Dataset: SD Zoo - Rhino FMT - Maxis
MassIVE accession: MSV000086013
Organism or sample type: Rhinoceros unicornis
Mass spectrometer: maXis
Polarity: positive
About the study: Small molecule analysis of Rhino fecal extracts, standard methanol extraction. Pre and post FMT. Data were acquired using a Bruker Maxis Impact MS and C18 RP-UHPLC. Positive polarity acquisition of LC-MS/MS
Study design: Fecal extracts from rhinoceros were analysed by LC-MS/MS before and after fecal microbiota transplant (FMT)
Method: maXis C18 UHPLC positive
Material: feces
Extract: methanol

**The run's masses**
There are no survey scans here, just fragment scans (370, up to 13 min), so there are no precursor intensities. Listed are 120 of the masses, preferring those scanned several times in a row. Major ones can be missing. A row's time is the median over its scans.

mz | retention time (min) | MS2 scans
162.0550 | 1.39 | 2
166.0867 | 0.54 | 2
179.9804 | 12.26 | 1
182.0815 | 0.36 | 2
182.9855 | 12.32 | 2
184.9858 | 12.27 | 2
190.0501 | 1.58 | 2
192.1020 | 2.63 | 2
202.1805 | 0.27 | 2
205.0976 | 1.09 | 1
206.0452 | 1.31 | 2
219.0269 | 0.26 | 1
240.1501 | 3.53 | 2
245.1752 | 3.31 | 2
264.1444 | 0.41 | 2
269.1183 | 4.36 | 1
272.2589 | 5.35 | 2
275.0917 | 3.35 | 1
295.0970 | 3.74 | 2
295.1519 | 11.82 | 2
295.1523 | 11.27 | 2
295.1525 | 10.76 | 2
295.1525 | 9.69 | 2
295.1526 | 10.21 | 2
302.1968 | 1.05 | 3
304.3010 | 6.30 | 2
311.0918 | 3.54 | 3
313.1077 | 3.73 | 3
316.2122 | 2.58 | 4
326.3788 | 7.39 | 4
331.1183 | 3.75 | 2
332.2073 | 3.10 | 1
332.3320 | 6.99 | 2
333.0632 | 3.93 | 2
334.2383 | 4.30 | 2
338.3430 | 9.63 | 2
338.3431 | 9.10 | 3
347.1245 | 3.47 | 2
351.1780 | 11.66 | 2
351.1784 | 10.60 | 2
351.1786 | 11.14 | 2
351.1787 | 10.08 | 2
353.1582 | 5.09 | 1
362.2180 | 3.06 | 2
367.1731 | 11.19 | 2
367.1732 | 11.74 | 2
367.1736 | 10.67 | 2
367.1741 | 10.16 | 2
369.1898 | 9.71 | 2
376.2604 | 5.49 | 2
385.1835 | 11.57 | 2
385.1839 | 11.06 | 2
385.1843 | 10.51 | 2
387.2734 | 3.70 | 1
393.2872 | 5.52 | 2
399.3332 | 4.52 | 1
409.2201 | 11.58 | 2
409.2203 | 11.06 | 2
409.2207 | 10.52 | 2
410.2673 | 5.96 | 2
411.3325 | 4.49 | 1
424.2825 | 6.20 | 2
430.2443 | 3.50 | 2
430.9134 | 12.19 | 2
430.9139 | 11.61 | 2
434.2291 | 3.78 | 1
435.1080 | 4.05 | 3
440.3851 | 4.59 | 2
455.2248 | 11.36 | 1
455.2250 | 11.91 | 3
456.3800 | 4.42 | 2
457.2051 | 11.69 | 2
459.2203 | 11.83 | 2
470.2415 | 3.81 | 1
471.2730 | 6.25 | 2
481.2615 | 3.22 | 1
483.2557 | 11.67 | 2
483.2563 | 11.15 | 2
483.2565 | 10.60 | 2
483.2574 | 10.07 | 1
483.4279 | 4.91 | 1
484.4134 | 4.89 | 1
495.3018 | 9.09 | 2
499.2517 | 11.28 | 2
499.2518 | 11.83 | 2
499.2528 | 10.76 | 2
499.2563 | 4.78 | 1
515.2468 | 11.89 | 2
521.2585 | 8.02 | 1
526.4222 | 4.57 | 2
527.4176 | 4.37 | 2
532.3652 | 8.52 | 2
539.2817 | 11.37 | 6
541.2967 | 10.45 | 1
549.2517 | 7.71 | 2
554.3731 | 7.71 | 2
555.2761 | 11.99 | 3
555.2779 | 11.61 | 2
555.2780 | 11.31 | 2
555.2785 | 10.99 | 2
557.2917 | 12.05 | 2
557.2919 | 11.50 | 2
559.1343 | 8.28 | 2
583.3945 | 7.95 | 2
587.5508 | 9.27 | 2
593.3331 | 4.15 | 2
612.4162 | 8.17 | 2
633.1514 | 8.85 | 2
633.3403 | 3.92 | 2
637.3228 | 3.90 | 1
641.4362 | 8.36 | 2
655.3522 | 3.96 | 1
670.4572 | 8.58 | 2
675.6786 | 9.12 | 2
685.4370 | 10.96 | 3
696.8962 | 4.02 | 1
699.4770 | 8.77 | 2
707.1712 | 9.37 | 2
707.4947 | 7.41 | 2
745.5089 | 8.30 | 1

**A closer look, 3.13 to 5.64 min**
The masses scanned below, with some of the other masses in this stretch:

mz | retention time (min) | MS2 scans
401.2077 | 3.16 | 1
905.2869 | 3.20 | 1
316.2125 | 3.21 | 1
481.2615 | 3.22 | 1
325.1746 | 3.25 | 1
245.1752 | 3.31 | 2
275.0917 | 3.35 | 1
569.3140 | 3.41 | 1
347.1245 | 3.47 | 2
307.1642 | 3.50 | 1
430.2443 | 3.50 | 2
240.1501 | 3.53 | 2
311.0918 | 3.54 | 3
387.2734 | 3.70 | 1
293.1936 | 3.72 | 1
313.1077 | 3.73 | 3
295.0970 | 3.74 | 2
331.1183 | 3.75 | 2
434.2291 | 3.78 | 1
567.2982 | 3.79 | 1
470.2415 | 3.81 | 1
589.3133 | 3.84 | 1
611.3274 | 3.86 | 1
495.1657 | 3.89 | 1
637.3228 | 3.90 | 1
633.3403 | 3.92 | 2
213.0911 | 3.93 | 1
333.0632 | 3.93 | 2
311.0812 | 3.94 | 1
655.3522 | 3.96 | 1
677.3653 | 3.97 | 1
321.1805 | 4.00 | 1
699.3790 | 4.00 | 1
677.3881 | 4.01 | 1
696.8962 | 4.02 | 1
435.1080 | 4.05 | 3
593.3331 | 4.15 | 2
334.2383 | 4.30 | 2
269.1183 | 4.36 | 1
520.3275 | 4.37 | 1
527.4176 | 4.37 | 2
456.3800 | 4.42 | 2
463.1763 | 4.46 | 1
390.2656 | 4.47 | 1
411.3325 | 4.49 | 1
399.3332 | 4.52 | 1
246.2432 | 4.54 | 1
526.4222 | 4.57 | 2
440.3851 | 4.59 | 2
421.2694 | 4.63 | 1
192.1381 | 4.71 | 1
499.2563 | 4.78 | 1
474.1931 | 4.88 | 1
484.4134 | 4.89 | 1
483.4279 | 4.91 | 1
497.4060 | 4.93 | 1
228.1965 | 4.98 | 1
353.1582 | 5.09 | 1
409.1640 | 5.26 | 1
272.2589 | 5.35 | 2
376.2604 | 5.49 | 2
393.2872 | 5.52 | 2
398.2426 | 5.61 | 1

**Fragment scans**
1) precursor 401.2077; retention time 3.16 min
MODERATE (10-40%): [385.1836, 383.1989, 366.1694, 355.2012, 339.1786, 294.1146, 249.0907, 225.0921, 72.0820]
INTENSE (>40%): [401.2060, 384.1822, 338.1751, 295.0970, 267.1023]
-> Ion formula probably C22H29N2O5+.
Peak formulas, by exact mass: m/z 72.0820 C4H10N+ | m/z 225.0921 C15H13O2+ | m/z 267.1023 C17H15O3+ | m/z 338.1751 C21H24NO3+ (CH5NO2 lost) | m/z 355.2012 C21H27N2O3+ (CH2O2 lost) | m/z 366.1694 C22H24NO4+ (H2O + NH3 lost) | m/z 383.1989 C22H27N2O4+ (H2O lost) | m/z 384.1822 C22H26NO5+ (NH3 lost) | m/z 401.2060 C22H29N2O5+ (precursor)

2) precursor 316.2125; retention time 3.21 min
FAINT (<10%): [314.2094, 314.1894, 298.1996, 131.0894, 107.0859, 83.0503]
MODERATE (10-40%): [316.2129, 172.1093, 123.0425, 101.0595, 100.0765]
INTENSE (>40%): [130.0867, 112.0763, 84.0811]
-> Ion formula probably C16H30NO5+.
Peak formulas, by exact mass: m/z 83.0503 C5H7O+ | m/z 84.0811 C5H10N+ | m/z 100.0765 C5H10NO+ | m/z 101.0595 C5H9O2+ | m/z 107.0859 C8H11+ | m/z 112.0763 C6H10NO+ | m/z 130.0867 C6H12NO2+

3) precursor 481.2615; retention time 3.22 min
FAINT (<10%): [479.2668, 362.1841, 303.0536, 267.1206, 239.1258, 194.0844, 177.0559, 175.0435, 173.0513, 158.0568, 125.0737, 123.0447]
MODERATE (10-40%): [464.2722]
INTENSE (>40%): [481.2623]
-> Ion formula probably C20H42NaO11+. Another ion of the same compound would help confirm this.

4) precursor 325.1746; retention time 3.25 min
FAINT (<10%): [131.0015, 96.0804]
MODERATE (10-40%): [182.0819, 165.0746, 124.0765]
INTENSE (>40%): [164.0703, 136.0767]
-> Ion formula probably C16H25N2O5+. This scan alone may not settle the call.
Peak formulas, by exact mass: m/z 96.0804 C6H10N+ | m/z 124.0765 C7H10NO+ | m/z 136.0767 C8H10NO+ | m/z 164.0703 C9H10NO2+ | m/z 182.0819 C9H12NO3+

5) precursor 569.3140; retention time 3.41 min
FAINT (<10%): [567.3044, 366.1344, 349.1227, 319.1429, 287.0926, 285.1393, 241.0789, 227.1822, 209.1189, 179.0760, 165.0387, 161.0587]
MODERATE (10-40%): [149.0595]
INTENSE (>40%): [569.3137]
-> Ion formula probably C24H50NaO13+. Another ion of the same compound would help confirm this.

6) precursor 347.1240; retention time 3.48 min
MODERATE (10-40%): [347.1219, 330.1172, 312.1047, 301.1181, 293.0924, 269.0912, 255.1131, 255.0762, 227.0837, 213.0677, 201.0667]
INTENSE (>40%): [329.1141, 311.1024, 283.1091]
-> Likely formula C17H18N2O6 ([M+H]+, ion C17H19N2O6+).
Peak formulas, by exact mass: m/z 201.0667 C11H9N2O2+ | m/z 255.0762 C14H11N2O3+ (C3H8O3 lost) | m/z 255.1131 C15H15N2O2+ (C2H4O4 lost) | m/z 269.0912 C15H13N2O3+ (C2H6O3 lost) | m/z 283.1091 C16H15N2O3+ (CH2O2 + H2O lost) | m/z 293.0924 C17H13N2O3+ (3 H2O lost) | m/z 301.1181 C16H17N2O4+ (CH2O2 lost) | m/z 311.1024 C17H15N2O4+ (2 H2O lost) | m/z 329.1141 C17H17N2O5+ (H2O lost) | m/z 347.1219 C17H19N2O6+ (precursor)
Candidates for C17H18N2O6 [M+H]+, with the chance of each: 0.20 O=Cc1cc(CCC(=O)O)c(Cc2[nH]c(C=O)cc2CCC(=O)O)[nH]1 | 0.80 other

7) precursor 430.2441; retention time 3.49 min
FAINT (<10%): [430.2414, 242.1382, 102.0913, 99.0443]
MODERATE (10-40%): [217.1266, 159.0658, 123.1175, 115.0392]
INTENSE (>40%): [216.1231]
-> [M+H]+ of C21H35NO8, probably COC(=O)CCC(=O)OCCN1C(C)(C)CC(OC(=O)CCC(=O)OC)CC1(C)C. Class: Carboxylic acids and derivatives.
Peak formulas, by exact mass: m/z 99.0443 C5H7O2+ | m/z 102.0913 C5H12NO+ | m/z 115.0392 C5H7O3+ (*C(=O)CCC(=O)OC) | m/z 123.1175 C9H15+ | m/z 159.0658 C7H11O4+ (*CCOC(=O)CCC(=O)OC) | m/z 216.1231 C10H18NO4+ | m/z 242.1382 C12H20NO4+ | m/z 430.2414 C21H36NO8+ (precursor)
Candidates for C21H35NO8 [M+H]+, with the chance of each: 0.78 COC(=O)CCC(=O)OCCN1C(C)(C)CC(OC(=O)CCC(=O)OC)CC1(C)C | 0.22 other

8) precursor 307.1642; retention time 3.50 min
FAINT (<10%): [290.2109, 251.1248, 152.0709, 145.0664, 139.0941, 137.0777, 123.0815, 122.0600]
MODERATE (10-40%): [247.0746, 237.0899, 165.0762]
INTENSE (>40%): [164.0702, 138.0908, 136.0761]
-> Composition C16H23N2O4+; not identified further. This scan alone may not settle the call.
Peak formulas, by exact mass: m/z 122.0600 C7H8NO+ | m/z 123.0815 C8H11O+ | m/z 136.0761 C8H10NO+ | m/z 138.0908 C8H12NO+ | m/z 152.0709 C8H10NO2+ | m/z 164.0702 C9H10NO2+

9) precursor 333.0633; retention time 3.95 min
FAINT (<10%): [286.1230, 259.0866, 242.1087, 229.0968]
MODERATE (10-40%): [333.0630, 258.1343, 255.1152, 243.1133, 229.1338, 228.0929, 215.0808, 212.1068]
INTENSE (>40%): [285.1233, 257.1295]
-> Composition C12H14N4NaO4S+; not identified further. Another ion of the same compound would help confirm this. Much of the strong signal is not assigned to this ion.

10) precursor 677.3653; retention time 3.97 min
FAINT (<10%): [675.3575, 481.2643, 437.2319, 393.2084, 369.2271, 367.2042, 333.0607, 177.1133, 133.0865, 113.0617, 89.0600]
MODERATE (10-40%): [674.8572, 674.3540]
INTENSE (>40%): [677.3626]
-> Fragments with one fitting formula: 133.0865 C6H13O3+, 89.0600 C4H9O2+. Often a marker: 133.0865 (polyethylene glycol unit), 89.0600 (polyethylene glycol unit); isomers are possible.

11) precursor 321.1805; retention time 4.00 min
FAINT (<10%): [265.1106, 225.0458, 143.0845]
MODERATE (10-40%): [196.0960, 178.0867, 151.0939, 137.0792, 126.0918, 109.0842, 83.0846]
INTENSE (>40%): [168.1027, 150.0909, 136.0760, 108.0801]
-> Likely formula C17H24N2O4 ([M+H]+, ion C17H25N2O4+).
Peak formulas, by exact mass: m/z 83.0846 C6H11+ | m/z 108.0801 C7H10N+ | m/z 126.0918 C7H12NO+ | m/z 136.0760 C8H10NO+ | m/z 150.0909 C9H12NO+ | m/z 168.1027 C9H14NO2+ | m/z 178.0867 C10H12NO2+ | m/z 196.0960 C10H14NO3+

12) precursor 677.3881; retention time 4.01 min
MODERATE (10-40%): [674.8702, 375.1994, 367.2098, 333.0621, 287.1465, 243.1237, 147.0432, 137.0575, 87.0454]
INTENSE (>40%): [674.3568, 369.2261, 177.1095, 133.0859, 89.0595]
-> Fragments with one fitting formula: 89.0595 C4H9O2+. Often a marker: 89.0595 (polyethylene glycol unit); isomers are possible.

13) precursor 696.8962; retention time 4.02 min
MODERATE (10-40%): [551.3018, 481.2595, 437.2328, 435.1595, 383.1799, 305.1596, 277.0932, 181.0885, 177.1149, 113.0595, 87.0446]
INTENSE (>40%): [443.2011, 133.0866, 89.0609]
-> Fragments with one fitting formula: 133.0866 C6H13O3+, 89.0609 C4H9O2+, 87.0446 C4H7O2+. Often a marker: 133.0866 (polyethylene glycol unit), 89.0609 (polyethylene glycol unit); isomers are possible.

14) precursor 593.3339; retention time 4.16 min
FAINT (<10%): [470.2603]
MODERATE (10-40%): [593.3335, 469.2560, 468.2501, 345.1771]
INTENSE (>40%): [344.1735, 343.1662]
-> Likely formula C33H44N4O6 ([M+H]+, ion C33H45N4O6+). Class: Tetrapyrroles and derivatives.
Peak formulas, by exact mass: m/z 343.1662 C19H23N2O4+ | m/z 344.1735 C19H24N2O4+• | m/z 468.2501 C26H34N3O5+ | m/z 469.2560 C28H37O6+ | m/z 593.3335 C33H45N4O6+ (precursor)
Candidates for C33H44N4O6 [M+H]+, with the chance of each: 0.16 CCC1=C(C)C(Cc2[nH]c(C=C3N=C(CC4NC(=O)C(C)C4CC)C(C)=C3CCC(=O)O)c(CCC(=O)O)c2C)NC1=O (in silico) | 0.84 other

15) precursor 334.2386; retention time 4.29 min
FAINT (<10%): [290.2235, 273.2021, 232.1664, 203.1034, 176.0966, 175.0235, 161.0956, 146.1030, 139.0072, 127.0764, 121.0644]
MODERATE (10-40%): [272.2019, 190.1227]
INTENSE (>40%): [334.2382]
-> Ion formula probably C20H32NO3+.
Peak formulas, by exact mass: m/z 121.0644 C8H9O+ | m/z 127.0764 C7H11O2+ | m/z 161.0956 C11H13O+ | m/z 190.1227 C12H16NO+ | m/z 272.2019 C18H26NO+ (C2H6O2 lost) | m/z 290.2235 C19H30O2+• | m/z 334.2382 C20H32NO3+ (precursor)

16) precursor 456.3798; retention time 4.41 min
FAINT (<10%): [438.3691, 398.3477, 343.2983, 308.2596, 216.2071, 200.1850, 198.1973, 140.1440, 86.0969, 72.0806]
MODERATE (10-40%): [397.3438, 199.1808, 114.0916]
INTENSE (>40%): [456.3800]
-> Tentative formulas, best first: C25H50N3O4+, score 0.87. If right, neutral C25H49N3O4, [M+H]+. Under C25H50N3O4+: fragment formulas: 438.3691 C25H48N3O3+, 397.3438 C23H45N2O3+, 308.2596 C19H34NO2+, 216.2071 C11H26N3O+, 199.1808 C11H23N2O+, 198.1973 C11H24N3+, 140.1440 C9H18N+, 114.0916 C6H12NO+, 86.0969 C5H12N+, 72.0806 C4H10N+.

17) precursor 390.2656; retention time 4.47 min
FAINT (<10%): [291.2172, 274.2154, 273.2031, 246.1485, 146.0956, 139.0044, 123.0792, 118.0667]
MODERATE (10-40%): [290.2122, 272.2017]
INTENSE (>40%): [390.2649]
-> Likely formula C23H35NO4 ([M+H]+, ion C23H36NO4+).
Peak formulas, by exact mass: m/z 146.0956 C10H12N+ | m/z 246.1485 C15H20NO2+ | m/z 272.2017 C18H26NO+ | m/z 274.2154 C18H28NO+ | m/z 290.2122 C18H28NO2+ | m/z 390.2649 C23H36NO4+ (precursor)

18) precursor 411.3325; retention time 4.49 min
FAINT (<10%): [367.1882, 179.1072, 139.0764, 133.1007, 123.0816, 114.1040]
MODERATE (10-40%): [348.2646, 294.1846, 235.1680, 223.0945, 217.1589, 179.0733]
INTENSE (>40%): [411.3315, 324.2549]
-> Fragments with one fitting formula: 133.1007 C10H13+, 123.0816 C8H11O+. Tentative formulas, best first: C22H43N4O3+, score 0.11.

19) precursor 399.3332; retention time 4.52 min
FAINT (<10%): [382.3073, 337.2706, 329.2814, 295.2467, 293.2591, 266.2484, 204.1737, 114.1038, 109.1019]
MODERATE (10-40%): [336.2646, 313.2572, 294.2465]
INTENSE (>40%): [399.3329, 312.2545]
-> Likely formula C21H42N4O3 ([M+H]+, ion C21H43N4O3+).
Peak formulas, by exact mass: m/z 109.1019 C8H13+ | m/z 204.1737 C14H22N+ | m/z 266.2484 C17H32NO+ | m/z 293.2591 C18H33N2O+ | m/z 312.2545 C18H34NO3+ (C3H9N3 lost) | m/z 329.2814 C18H37N2O3+ (C3H6N2 lost) | m/z 336.2646 C19H34N3O2+ | m/z 382.3073 C21H40N3O3+ (NH3 lost) | m/z 399.3329 C21H43N4O3+ (precursor)

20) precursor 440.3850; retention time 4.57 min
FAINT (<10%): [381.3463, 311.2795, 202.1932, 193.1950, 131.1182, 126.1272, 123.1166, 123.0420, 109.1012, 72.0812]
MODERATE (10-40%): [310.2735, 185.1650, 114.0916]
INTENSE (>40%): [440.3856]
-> Ion formula probably C25H50N3O3+.
Peak formulas, by exact mass: m/z 72.0812 C4H10N+ | m/z 109.1012 C8H13+ | m/z 114.0916 C6H12NO+ | m/z 123.1166 C9H15+ | m/z 126.1272 C8H16N+ | m/z 131.1182 C6H15N2O+ | m/z 185.1650 C10H21N2O+ | m/z 193.1950 C14H25+ | m/z 310.2735 C19H36NO2+ | m/z 381.3463 C23H45N2O2+ (C2H5NO lost) | m/z 440.3856 C25H50N3O3+ (precursor)

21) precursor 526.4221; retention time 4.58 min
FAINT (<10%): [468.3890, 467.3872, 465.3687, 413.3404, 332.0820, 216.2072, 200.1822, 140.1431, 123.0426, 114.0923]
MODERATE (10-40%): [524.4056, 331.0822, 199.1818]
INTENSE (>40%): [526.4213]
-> Fragments with one fitting formula: 140.1431 C9H18N+, 114.0923 C6H12NO+.

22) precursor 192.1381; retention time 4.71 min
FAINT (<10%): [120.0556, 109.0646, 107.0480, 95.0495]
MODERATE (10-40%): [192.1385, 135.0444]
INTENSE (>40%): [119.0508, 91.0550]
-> Composition C12H18NO+; not identified further. This scan alone may not settle the call. Much of the strong signal is not assigned to this ion.

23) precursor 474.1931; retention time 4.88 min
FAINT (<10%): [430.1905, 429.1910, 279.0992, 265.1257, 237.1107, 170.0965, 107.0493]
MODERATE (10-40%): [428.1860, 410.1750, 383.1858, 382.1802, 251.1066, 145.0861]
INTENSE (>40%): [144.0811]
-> Neutral losses: CH2O2 to 428.1860, CH2O2 + H2O to 410.1750. Fragments with one fitting formula: 144.0811 C10H10N+. Tentative formulas, best first: C20H32N3O8S+, score 0.08.

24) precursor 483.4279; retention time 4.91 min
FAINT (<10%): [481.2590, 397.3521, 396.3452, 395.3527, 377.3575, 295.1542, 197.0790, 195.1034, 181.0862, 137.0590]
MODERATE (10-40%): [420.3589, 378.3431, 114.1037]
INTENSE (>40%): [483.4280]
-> Likely formula C27H54N4O3 ([M+H]+, ion C27H55N4O3+). This scan alone may not settle the call.
Peak formulas, by exact mass: m/z 114.1037 C5H12N3+ | m/z 181.0862 C10H13O3+ | m/z 195.1034 C14H13N+• | m/z 395.3527 C25H47O3+ (C2H8N4 lost) | m/z 396.3452 C24H46NO3+ (C3H9N3 lost) | m/z 397.3521 C22H45N4O2+ (C5H10O lost) | m/z 420.3589 C25H46N3O2+ | m/z 483.4280 C27H55N4O3+ (precursor)
Candidates for C27H54N4O3 [M+H]+, with the chance of each: 0.06 CN(C)C(=N)NCCCCNC(=O)CCCCCCCCCCCCCCCCCCC(=O)O (in silico) | 0.04 N=C(N)NCCCCNC(=O)CCCCCCCCCCCCCCCCCCCCC(=O)O (in silico) | 0.90 other

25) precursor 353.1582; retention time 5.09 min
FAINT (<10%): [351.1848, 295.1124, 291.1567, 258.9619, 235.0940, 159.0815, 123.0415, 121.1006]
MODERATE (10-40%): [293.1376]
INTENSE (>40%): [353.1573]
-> Ion formula probably C16H26NaO7+.
Peak formulas, by exact mass: m/z 121.1006 C9H13+ | m/z 159.0815 C11H11O+ | m/z 235.0940 C11H16NaO4+ | m/z 291.1567 C15H24NaO4+ (CH2O3 lost) | m/z 293.1376 C14H22NaO5+ (C2H4O2 lost) | m/z 353.1573 C16H26NaO7+ (precursor)

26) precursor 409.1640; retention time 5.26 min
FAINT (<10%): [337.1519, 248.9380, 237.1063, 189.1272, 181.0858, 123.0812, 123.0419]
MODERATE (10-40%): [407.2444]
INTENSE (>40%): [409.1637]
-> Ion formula probably C22H26NaO6+. This scan alone may not settle the call.

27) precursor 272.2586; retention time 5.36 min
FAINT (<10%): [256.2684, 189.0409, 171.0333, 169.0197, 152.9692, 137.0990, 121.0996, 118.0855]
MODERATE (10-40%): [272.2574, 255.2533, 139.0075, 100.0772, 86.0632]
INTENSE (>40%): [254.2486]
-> Composition C16H34NO2+; not identified further. This scan alone may not settle the call.
Peak formulas, by exact mass: m/z 118.0855 C5H12NO2+ | m/z 254.2486 C16H32NO+ (H2O lost) | m/z 272.2574 C16H34NO2+ (precursor)

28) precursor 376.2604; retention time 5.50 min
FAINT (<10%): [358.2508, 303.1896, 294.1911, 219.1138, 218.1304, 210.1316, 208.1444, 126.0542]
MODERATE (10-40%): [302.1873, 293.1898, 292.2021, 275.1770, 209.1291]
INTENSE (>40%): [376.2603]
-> [M+H]+ of C21H33N3O3, probably CC(C)(C)C(=O)Nc1cc(NC(=O)C(C)(C)C)cc(NC(=O)C(C)(C)C)c1. Class: Benzene and substituted derivatives.
Peak formulas, by exact mass: m/z 126.0542 C6H8NO2+ | m/z 208.1444 C11H18N3O+ | m/z 209.1291 C11H17N2O2+ | m/z 219.1138 C12H15N2O2+ | m/z 275.1770 C16H23N2O2+ (*c1cc(NC(=O)C(C)(C)C)cc(NC(=O)C(C)(C)C)c1) | m/z 292.2021 C16H26N3O2+ (*Nc1cc(NC(=O)C(C)(C)C)cc(NC(=O)C(C)(C)C)c1) | m/z 302.1873 C17H24N3O2+ (C4H10O lost) | m/z 358.2508 C21H32N3O2+ (H2O lost) | m/z 376.2603 C21H34N3O3+ (precursor)
Candidates for C21H33N3O3 [M+H]+, with the chance of each: 0.71 CC(C)(C)C(=O)Nc1cc(NC(=O)C(C)(C)C)cc(NC(=O)C(C)(C)C)c1 | 0.29 other

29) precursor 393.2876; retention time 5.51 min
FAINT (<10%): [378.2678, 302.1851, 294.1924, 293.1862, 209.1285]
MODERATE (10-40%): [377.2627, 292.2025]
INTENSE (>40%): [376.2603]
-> Appears at about the same time as scan 28, and together they fit one molecule, C21H33N3O3, as [M+H]+ there and [M+NH4]+ here. [M+NH4]+ of C21H33N3O3; best candidate, uncertain: CC(C)(C)C(=O)Nc1cc(NC(=O)C(C)(C)C)cc(NC(=O)C(C)(C)C)c1. Class: Benzene and substituted derivatives.
Peak formulas, by exact mass: m/z 209.1285 C11H17N2O2+ | m/z 292.2025 C16H26N3O2+ | m/z 293.1862 C16H25N2O3+ | m/z 376.2603 C21H34N3O3+ (NH3 lost)
Candidates for C21H33N3O3 [M+NH4]+, with the chance of each: 0.67 CC(C)(C)C(=O)Nc1cc(NC(=O)C(C)(C)C)cc(NC(=O)C(C)(C)C)c1 | 0.05 N-[3,5-bis(2-methylbutanoylamino)phenyl]-2-methylbutanamide, CCC(C)C(=O)Nc1cc(NC(=O)C(C)CC)cc(NC(=O)C(C)CC)c1 | 0.28 other

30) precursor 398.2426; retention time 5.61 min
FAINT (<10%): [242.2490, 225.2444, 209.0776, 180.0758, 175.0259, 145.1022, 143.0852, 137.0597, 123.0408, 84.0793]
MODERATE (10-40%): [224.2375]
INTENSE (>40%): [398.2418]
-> Ion formula probably C21H33N3NaO3+. Another ion of the same compound would help confirm this.
Peak formulas, by exact mass: m/z 143.0852 C11H11+ | m/z 145.1022 C11H13+ | m/z 224.2375 C15H30N+ | m/z 398.2418 C21H33N3NaO3+ (precursor)

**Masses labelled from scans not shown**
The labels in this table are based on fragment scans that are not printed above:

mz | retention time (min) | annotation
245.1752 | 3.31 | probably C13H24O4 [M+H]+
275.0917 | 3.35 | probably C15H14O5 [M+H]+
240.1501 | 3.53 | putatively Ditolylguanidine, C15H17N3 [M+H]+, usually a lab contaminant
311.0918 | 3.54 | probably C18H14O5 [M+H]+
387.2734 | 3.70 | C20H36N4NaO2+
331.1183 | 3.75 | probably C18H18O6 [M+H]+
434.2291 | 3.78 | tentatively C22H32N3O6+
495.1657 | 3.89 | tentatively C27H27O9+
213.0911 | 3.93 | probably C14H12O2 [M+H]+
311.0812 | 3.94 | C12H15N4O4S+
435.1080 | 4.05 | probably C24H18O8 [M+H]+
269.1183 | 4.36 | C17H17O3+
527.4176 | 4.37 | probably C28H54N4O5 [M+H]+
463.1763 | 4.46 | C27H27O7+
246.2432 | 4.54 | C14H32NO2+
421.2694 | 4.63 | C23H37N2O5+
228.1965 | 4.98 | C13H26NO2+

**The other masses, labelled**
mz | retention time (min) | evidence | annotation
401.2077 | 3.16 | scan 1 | tentatively C22H29N2O5+
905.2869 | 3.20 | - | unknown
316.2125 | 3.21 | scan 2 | tentatively C16H30NO5+
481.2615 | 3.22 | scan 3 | tentatively C20H42NaO11+
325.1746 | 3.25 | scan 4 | tentatively C16H25N2O5+
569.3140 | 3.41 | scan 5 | tentatively C24H50NaO13+
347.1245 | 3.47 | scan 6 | probably C17H18N2O6 [M+H]+
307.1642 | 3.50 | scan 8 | probably C16H23N2O4+
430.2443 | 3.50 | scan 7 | likely COC(=O)CCC(=O)OCCN1C(C)(C)CC(OC(=O)CCC(=O)OC)CC1(C)C, C21H35NO8 [M+H]+, usually a lab contaminant
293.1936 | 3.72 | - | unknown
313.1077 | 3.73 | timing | probably [M+H-H2O]+ of the molecule that gives 331.1183 (C18H18O6)
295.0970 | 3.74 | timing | probably [M+H-2H2O]+ of the molecule that gives 331.1183 (C18H18O6)
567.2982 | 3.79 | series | probably a PEG-type polymer or detergent, in a series with steps of C2H4O
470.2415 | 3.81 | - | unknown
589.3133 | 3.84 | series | probably a PEG-type polymer or detergent, in a series with steps of C2H4O
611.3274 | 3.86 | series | probably a PEG-type polymer or detergent, in a series with steps of C2H4O
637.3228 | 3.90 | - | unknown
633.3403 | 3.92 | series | probably a PEG-type polymer or detergent, in a series with steps of C2H4O
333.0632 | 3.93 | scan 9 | probably C12H14N4NaO4S+ (the spectrum may be mixed)
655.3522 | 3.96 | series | probably a PEG-type polymer or detergent, in a series with steps of C2H4O
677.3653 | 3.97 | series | probably a PEG-type polymer or detergent, in a series with steps of C2H4O
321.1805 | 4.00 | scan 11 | probably C17H24N2O4 [M+H]+
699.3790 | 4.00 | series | probably a PEG-type polymer or detergent, in a series with steps of C2H4O
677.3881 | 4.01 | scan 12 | unknown
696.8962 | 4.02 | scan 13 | unknown
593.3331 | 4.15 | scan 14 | probably C33H44N4O6 [M+H]+
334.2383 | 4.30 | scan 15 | tentatively C20H32NO3+
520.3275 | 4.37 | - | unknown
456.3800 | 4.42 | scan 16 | unknown
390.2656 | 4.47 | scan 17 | probably C23H35NO4 [M+H]+
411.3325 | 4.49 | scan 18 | unknown
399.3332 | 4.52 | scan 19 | probably C21H42N4O3 [M+H]+
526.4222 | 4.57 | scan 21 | unknown
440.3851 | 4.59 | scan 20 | tentatively C25H50N3O3+
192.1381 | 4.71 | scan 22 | probably C12H18NO+ (the spectrum may be mixed)
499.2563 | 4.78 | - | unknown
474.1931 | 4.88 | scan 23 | unknown
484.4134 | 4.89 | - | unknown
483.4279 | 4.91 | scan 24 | probably C27H54N4O3 [M+H]+
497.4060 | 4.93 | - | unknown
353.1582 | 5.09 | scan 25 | tentatively C16H26NaO7+
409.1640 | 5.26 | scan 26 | tentatively C22H26NaO6+
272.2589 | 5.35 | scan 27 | probably C16H34NO2+
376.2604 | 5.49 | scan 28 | likely CC(C)(C)C(=O)Nc1cc(NC(=O)C(C)(C)C)cc(NC(=O)C(C)(C)C)c1, C21H33N3O3 [M+H]+, usually a lab contaminant
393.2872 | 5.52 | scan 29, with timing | probably [M+NH4]+ of the molecule that gives 376.2604 (C21H33N3O3), usually a lab contaminant
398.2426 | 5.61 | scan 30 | tentatively C21H33N3NaO3+

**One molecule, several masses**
- At 3.75 min, 3 masses probably come from one molecule, C18H18O6: 331.1183 [M+H]+, 313.1077 [M+H-H2O]+ and 295.0970 [M+H-2H2O]+.
- At 5.49 min, 2 masses probably come from one molecule, likely CC(C)(C)C(=O)Nc1cc(NC(=O)C(C)(C)C)cc(NC(=O)C(C)(C)C)c1 (C21H33N3O3), usually a lab contaminant: 376.2604 [M+H]+ and 393.2872 [M+NH4]+.